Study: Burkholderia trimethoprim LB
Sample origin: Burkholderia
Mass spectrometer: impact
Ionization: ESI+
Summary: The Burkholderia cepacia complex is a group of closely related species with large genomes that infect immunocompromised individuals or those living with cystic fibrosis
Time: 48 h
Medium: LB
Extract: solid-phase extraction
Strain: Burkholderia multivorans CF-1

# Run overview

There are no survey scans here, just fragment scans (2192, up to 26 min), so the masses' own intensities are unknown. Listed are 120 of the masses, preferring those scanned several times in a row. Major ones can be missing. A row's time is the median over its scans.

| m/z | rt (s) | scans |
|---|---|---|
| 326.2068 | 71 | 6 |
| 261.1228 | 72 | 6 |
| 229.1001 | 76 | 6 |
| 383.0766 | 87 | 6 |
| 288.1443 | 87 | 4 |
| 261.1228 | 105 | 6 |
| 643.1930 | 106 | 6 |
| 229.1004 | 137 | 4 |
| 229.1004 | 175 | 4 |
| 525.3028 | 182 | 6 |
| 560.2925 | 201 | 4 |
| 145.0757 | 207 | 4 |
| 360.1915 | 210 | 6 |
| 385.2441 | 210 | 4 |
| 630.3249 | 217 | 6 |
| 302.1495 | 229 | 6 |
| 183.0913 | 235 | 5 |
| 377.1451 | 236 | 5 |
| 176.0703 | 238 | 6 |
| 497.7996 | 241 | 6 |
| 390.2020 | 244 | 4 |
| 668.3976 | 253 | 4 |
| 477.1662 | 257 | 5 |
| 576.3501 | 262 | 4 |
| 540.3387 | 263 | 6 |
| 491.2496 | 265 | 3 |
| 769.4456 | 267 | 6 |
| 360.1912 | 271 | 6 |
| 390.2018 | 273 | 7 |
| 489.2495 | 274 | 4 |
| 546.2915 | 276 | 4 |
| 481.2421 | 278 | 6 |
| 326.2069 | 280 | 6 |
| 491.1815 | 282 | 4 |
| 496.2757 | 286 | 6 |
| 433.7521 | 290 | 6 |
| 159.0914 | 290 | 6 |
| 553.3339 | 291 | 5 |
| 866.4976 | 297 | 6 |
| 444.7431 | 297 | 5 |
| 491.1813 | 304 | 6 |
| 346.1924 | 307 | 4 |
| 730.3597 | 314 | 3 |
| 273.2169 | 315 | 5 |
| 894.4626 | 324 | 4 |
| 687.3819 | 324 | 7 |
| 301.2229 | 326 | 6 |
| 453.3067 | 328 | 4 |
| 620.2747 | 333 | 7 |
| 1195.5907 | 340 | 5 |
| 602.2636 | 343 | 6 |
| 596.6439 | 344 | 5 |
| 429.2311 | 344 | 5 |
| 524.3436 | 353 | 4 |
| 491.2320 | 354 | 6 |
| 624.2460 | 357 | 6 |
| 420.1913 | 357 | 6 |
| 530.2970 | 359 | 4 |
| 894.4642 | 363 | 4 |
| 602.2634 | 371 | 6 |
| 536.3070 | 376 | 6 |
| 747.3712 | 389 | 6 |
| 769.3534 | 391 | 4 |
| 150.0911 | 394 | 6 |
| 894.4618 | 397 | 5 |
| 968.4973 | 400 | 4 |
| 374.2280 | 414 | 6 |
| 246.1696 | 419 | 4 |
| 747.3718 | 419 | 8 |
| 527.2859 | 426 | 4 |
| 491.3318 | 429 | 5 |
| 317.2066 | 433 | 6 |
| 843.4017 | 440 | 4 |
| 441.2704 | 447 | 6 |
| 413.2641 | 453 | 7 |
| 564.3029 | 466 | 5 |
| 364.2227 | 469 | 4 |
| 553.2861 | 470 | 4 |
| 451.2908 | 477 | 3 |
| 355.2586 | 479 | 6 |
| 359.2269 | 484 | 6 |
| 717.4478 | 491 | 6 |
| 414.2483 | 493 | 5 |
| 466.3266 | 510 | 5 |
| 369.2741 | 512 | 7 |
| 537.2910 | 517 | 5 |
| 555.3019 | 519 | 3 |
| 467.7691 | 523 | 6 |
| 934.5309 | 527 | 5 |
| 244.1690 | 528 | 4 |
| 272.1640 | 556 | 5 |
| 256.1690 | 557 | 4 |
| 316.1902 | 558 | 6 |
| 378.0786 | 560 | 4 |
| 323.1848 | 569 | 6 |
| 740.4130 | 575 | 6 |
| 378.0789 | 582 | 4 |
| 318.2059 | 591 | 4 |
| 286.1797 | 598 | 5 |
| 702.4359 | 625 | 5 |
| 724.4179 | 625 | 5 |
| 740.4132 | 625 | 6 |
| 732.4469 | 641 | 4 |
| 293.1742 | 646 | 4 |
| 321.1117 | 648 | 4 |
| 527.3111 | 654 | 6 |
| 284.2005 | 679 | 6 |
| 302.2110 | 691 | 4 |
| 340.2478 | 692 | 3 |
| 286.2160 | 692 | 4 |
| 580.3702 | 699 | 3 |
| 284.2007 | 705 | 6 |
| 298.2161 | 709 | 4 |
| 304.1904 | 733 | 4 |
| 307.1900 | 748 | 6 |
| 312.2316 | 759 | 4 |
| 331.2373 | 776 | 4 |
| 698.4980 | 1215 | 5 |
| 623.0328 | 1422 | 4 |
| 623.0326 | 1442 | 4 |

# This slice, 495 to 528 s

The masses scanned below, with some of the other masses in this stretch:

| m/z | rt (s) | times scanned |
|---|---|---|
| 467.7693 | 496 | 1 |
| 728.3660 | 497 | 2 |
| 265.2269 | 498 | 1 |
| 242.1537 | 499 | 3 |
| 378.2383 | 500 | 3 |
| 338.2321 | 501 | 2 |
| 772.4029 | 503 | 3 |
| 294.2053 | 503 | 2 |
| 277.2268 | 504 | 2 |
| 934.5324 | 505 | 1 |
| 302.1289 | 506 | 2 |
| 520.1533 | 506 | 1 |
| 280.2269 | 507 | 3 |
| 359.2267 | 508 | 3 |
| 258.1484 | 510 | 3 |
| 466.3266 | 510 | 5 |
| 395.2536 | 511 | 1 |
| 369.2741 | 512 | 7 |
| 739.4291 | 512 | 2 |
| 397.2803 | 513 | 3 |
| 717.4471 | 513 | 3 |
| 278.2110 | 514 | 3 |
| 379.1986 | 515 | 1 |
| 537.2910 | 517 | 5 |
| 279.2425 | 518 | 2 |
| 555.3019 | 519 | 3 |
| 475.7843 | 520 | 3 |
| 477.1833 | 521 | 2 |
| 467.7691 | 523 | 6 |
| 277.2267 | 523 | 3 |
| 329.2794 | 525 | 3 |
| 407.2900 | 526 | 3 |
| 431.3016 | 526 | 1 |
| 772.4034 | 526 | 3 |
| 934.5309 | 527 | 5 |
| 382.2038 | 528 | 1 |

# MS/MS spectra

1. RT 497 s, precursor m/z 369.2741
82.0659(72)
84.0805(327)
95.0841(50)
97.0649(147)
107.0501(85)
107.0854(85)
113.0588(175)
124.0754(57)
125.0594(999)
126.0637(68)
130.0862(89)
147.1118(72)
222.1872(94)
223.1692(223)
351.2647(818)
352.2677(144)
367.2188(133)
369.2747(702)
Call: C20H37N2O4+; most likely C20H36N2O4 as [M+H]+. No structure assigned.
Peak formulas, by exact mass:
82.0659: C5H8N+
84.0805: C5H10N+
97.0649: C6H9O+
107.0854: C8H11+
113.0588: C6H9O2+
124.0754: C7H10NO+
125.0594: C7H9O2+
130.0862: C6H12NO2+
147.1118: C6H15N2O2+
223.1692: C14H23O2+
351.2647: C20H35N2O3+ loss of H2O
369.2747: C20H37N2O4+ (precursor)

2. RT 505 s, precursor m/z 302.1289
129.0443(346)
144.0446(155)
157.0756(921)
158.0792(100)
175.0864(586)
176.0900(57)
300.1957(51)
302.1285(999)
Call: Small ions: 157.0756 C10H9N2+, 129.0443 C8H5N2+. Formula candidates: C16H17FN3O2+ 0.26; C19H16N3O+ 0.19. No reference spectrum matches.

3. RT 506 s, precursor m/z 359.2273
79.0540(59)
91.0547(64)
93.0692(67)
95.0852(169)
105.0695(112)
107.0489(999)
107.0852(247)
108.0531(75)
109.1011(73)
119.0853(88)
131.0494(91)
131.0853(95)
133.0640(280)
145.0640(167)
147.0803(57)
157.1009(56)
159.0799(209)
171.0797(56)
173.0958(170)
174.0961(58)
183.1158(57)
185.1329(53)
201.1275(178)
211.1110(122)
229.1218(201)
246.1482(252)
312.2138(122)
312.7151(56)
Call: Small ions: 159.0799 C11H11O+, 157.1009 C12H13+, 131.0853 C10H11+, 119.0853 C9H11+, 109.1011 C8H13+, 107.0852 C8H11+, 107.0489 C7H7O+, 105.0695 C8H9+, 95.0852 C7H11+, 79.0540 C6H7+. No confident formula. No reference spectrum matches.

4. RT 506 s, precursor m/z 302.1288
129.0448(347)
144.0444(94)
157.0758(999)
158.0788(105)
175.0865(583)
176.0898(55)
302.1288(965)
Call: Small ions: 157.0758 C10H9N2+, 129.0448 C8H5N2+. Formula candidates: C19H16N3O+ 0.27; C16H17FN3O2+ 0.23. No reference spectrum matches.

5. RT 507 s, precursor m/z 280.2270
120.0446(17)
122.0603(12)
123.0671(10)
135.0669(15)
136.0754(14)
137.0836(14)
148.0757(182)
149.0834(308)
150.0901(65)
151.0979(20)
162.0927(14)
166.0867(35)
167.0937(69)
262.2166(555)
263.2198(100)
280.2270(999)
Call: C17H30NO2+; most likely C17H29NO2 as [M+H]+. No structure assigned.
Peak formulas, by exact mass:
148.0757: C9H10NO+
149.0834: C9H11NO+•
166.0867: C9H12NO2+
167.0937: C9H13NO2+•
262.2166: C17H28NO+ loss of H2O
280.2270: C17H30NO2+ (precursor)

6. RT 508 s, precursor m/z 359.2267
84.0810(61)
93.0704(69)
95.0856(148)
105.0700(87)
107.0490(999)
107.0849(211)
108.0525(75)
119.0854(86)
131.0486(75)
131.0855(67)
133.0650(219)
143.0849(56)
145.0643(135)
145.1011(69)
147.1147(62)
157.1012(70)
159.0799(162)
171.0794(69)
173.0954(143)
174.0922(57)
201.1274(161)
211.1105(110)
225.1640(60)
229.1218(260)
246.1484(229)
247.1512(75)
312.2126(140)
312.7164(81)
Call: Small ions: 159.0799 C11H11O+, 157.1012 C12H13+, 145.1011 C11H13+, 145.0643 C10H9O+, 131.0855 C10H11+, 131.0486 C9H7O+, 119.0854 C9H11+, 107.0849 C8H11+, 107.0490 C7H7O+, 105.0700 C8H9+, 95.0856 C7H11+, 84.0810 C5H10N+. No confident formula. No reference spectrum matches.

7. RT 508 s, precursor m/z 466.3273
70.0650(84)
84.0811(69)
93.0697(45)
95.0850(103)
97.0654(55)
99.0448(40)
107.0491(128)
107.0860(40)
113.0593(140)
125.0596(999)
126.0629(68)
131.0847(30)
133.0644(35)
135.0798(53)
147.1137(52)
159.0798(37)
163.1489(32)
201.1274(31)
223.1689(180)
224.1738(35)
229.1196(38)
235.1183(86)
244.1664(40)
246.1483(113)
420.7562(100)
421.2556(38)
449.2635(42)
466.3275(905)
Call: Small ions: 135.0798 C9H11O+, 125.0596 C7H9O2+, 113.0593 C6H9O2+, 107.0491 C7H7O+, 95.0850 C7H11+, 84.0811 C5H10N+, 70.0650 C4H8N+. Formula candidates: C25H44N3O5+ 0.21; C23H49NO6P+ 0.09. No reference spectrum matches.

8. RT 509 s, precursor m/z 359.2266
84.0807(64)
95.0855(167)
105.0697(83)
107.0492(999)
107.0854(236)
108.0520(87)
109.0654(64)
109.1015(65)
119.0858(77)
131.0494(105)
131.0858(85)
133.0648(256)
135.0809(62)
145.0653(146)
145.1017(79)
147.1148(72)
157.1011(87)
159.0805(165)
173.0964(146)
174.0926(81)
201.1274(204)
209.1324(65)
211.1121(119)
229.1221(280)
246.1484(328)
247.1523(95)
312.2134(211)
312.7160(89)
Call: Small ions: 157.1011 C12H13+, 131.0858 C10H11+, 119.0858 C9H11+, 109.1015 C8H13+, 107.0854 C8H11+, 107.0492 C7H7O+, 105.0697 C8H9+, 95.0855 C7H11+, 84.0807 C5H10N+. No confident formula. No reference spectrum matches.

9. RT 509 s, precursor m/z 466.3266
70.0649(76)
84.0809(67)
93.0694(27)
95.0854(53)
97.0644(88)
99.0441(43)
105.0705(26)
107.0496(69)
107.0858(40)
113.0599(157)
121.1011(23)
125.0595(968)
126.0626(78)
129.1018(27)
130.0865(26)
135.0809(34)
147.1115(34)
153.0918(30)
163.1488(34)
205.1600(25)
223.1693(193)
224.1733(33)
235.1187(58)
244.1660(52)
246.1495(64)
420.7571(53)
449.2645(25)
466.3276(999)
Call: Small ions: 125.0595 C7H9O2+, 113.0599 C6H9O2+, 97.0644 C6H9O+, 95.0854 C7H11+, 84.0809 C5H10N+, 70.0649 C4H8N+. No confident formula. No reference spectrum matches.

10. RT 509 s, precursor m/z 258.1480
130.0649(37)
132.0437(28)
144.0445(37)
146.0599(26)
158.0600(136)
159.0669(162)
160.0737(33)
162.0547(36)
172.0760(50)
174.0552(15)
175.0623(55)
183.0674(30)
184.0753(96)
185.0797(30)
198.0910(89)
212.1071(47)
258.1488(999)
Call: Mass differences fit C2H6O to 212.1071. Small ions: 130.0649 C9H8N+. Commonly read as 130.0649 (indole methylene), though other structures fit. No confident formula. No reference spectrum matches.

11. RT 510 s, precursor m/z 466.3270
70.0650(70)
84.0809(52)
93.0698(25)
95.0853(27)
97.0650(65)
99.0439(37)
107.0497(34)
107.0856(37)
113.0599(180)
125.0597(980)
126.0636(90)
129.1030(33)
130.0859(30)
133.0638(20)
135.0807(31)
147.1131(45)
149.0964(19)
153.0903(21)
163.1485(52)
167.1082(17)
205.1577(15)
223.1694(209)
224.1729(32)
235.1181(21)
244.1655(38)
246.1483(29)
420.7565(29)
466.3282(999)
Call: Formula candidates: C25H44N3O5+ 0.58. If right, neutral C25H43N3O5, [M+H]+. Under C25H44N3O5+: assigned product ions: 223.1694 C14H23O2+, 163.1485 C12H19+, 147.1131 C6H15N2O2+, 125.0597 C7H9O2+, 113.0599 C6H9O2+, 97.0650 C6H9O+, 84.0809 C5H10N+, 70.0650 C4H8N+. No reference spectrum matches.

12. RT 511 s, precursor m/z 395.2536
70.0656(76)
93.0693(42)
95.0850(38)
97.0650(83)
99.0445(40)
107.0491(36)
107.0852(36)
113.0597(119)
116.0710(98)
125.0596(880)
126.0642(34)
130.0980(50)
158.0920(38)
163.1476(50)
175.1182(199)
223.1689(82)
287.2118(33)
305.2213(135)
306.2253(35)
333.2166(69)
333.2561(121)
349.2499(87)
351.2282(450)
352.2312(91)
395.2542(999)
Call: Level 4: C21H34N2O5 | [M+H]+.
Peak formulas, by exact mass:
70.0656: C4H8N+
93.0693: C7H9+
95.0850: C7H11+
97.0650: C6H9O+
99.0445: C5H7O2+
107.0491: C7H7O+
107.0852: C8H11+
113.0597: C6H9O2+
116.0710: C5H10NO2+
125.0596: C7H9O2+
163.1476: C12H19+
223.1689: C14H23O2+
305.2213: C18H29N2O2+ loss of C3H6O3
333.2166: C19H29N2O3+ loss of C2H6O2
351.2282: C19H31N2O4+ loss of C2H4O
395.2542: C21H35N2O5+ (precursor)

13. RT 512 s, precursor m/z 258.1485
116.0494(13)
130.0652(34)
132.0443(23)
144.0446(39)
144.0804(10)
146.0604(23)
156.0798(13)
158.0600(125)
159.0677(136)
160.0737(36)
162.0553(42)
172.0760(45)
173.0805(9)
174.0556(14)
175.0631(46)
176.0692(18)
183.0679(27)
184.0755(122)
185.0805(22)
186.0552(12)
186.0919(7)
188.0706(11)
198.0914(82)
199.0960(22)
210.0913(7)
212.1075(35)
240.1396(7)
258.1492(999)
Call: Formula C16H19NO2 ([M+H]+), rings plus double bonds: 8. No structure assigned.
Peak formulas, by exact mass:
116.0494: C8H6N+
130.0652: C9H8N+
132.0443: C8H6NO+
144.0446: C9H6NO+
144.0804: C10H10N+
146.0604: C9H8NO+
156.0798: C11H10N+
158.0600: C10H8NO+
159.0677: C10H9NO+•
162.0553: C9H8NO2+ loss of C7H12
172.0760: C11H10NO+ loss of C5H10O
174.0556: C10H8NO2+ loss of C6H12
175.0631: C10H9NO2+•
183.0679: C12H9NO+•
184.0755: C12H10NO+ loss of C4H10O
186.0552: C11H8NO2+ loss of C5H12
186.0919: C12H12NO+ loss of C4H8O
188.0706: C11H10NO2+ loss of C5H10
198.0914: C13H12NO+ loss of C3H8O
210.0913: C14H12NO+
212.1075: C14H14NO+ loss of C2H6O
258.1492: C16H20NO2+ (precursor)

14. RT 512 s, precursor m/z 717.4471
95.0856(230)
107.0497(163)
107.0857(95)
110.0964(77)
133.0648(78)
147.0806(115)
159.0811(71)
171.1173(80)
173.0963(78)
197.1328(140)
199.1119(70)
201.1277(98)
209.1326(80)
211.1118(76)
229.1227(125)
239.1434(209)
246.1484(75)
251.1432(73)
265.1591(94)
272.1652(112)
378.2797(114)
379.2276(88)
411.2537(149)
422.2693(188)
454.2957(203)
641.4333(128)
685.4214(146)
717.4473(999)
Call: Mass differences fit CH4O to 685.4214. Small ions: 110.0964 C7H12N+, 107.0857 C8H11+, 95.0856 C7H11+. No confident formula. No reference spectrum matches.

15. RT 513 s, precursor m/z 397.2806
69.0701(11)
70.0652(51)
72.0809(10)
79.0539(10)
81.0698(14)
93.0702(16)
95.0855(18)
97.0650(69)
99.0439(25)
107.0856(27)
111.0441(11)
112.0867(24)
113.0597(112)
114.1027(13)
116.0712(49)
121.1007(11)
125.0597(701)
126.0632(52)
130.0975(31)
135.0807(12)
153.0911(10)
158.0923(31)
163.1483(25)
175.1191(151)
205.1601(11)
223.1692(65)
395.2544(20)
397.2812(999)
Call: Small ions: 125.0597 C7H9O2+, 113.0597 C6H9O2+, 97.0650 C6H9O+, 70.0652 C4H8N+. Formula candidates: C20H37N4O4+ 0.24. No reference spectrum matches.

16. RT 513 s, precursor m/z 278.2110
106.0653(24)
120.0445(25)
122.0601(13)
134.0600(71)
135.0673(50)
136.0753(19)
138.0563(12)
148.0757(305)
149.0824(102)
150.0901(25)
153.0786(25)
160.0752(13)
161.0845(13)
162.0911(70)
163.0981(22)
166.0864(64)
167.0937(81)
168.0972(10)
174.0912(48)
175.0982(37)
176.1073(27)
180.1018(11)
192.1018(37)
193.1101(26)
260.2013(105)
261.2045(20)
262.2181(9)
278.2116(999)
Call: Ion formula C17H28NO2+; adduct and structure open.
Peak formulas, by exact mass:
106.0653: C7H8N+
120.0445: C7H6NO+
122.0601: C7H8NO+
134.0600: C8H8NO+
135.0673: C8H9NO+•
136.0753: C8H10NO+
148.0757: C9H10NO+
162.0911: C10H12NO+
166.0864: C9H12NO2+
167.0937: C9H13NO2+•
175.0982: C11H13NO+•
176.1073: C11H14NO+
192.1018: C11H14NO2+ loss of C6H14
260.2013: C17H26NO+ loss of H2O
278.2116: C17H28NO2+ (precursor)

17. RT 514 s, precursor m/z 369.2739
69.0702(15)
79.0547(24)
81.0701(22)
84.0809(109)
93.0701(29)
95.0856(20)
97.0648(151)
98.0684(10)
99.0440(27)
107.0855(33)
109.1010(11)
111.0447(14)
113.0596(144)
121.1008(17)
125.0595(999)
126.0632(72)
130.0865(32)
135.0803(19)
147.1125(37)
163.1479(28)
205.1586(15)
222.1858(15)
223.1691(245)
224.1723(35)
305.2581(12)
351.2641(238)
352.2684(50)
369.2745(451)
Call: Ion formula C20H37N2O4+; adduct and structure open.
Peak formulas, by exact mass:
84.0809: C5H10N+
97.0648: C6H9O+
113.0596: C6H9O2+
125.0595: C7H9O2+
223.1691: C14H23O2+
351.2641: C20H35N2O3+ loss of H2O
369.2745: C20H37N2O4+ (precursor)

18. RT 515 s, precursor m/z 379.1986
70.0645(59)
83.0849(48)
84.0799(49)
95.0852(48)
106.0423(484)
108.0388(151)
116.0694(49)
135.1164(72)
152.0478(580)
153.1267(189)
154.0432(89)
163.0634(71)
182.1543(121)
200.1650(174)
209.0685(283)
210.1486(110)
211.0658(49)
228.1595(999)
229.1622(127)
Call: Small ions: 135.1164 C10H15+, 70.0645 C4H8N+. No confident formula. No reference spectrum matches.

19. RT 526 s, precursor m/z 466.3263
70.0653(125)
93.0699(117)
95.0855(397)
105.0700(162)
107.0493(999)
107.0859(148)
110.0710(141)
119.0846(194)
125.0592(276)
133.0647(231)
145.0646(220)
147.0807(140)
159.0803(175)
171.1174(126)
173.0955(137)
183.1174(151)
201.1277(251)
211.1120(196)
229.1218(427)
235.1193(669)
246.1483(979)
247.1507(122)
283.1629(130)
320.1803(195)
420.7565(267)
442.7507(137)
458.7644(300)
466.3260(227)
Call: Small ions: 173.0955 C12H13O+, 125.0592 C7H9O2+, 110.0710 C5H8N3+, 107.0859 C8H11+, 107.0493 C7H7O+, 105.0700 C8H9+, 95.0855 C7H11+, 93.0699 C7H9+, 70.0653 C4H8N+. No confident formula. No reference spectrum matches.

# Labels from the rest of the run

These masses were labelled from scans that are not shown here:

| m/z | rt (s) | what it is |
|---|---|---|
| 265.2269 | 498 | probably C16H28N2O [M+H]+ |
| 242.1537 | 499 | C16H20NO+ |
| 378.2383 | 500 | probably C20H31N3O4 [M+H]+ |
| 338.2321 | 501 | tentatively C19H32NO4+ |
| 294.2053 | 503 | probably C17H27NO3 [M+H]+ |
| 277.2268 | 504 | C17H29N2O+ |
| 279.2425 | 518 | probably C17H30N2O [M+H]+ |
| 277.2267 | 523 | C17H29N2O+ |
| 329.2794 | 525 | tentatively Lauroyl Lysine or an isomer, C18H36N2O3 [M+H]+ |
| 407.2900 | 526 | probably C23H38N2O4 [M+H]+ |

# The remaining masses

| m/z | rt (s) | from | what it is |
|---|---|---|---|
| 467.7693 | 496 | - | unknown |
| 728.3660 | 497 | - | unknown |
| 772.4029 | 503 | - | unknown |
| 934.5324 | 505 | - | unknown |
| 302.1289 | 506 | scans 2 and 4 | unknown |
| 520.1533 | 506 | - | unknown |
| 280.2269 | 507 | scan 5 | probably C17H29NO2 [M+H]+ |
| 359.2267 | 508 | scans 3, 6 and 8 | unknown |
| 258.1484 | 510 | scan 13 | probably C16H19NO2 [M+H]+ |
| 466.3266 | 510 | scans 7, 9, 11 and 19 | unknown |
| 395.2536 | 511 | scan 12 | probably C21H34N2O5 [M+H]+ |
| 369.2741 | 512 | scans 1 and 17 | probably C20H36N2O4 [M+H]+ |
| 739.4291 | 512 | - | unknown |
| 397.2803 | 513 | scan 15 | unknown |
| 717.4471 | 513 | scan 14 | unknown |
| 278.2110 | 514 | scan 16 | C17H28NO2+ |
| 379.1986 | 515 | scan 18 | unknown |
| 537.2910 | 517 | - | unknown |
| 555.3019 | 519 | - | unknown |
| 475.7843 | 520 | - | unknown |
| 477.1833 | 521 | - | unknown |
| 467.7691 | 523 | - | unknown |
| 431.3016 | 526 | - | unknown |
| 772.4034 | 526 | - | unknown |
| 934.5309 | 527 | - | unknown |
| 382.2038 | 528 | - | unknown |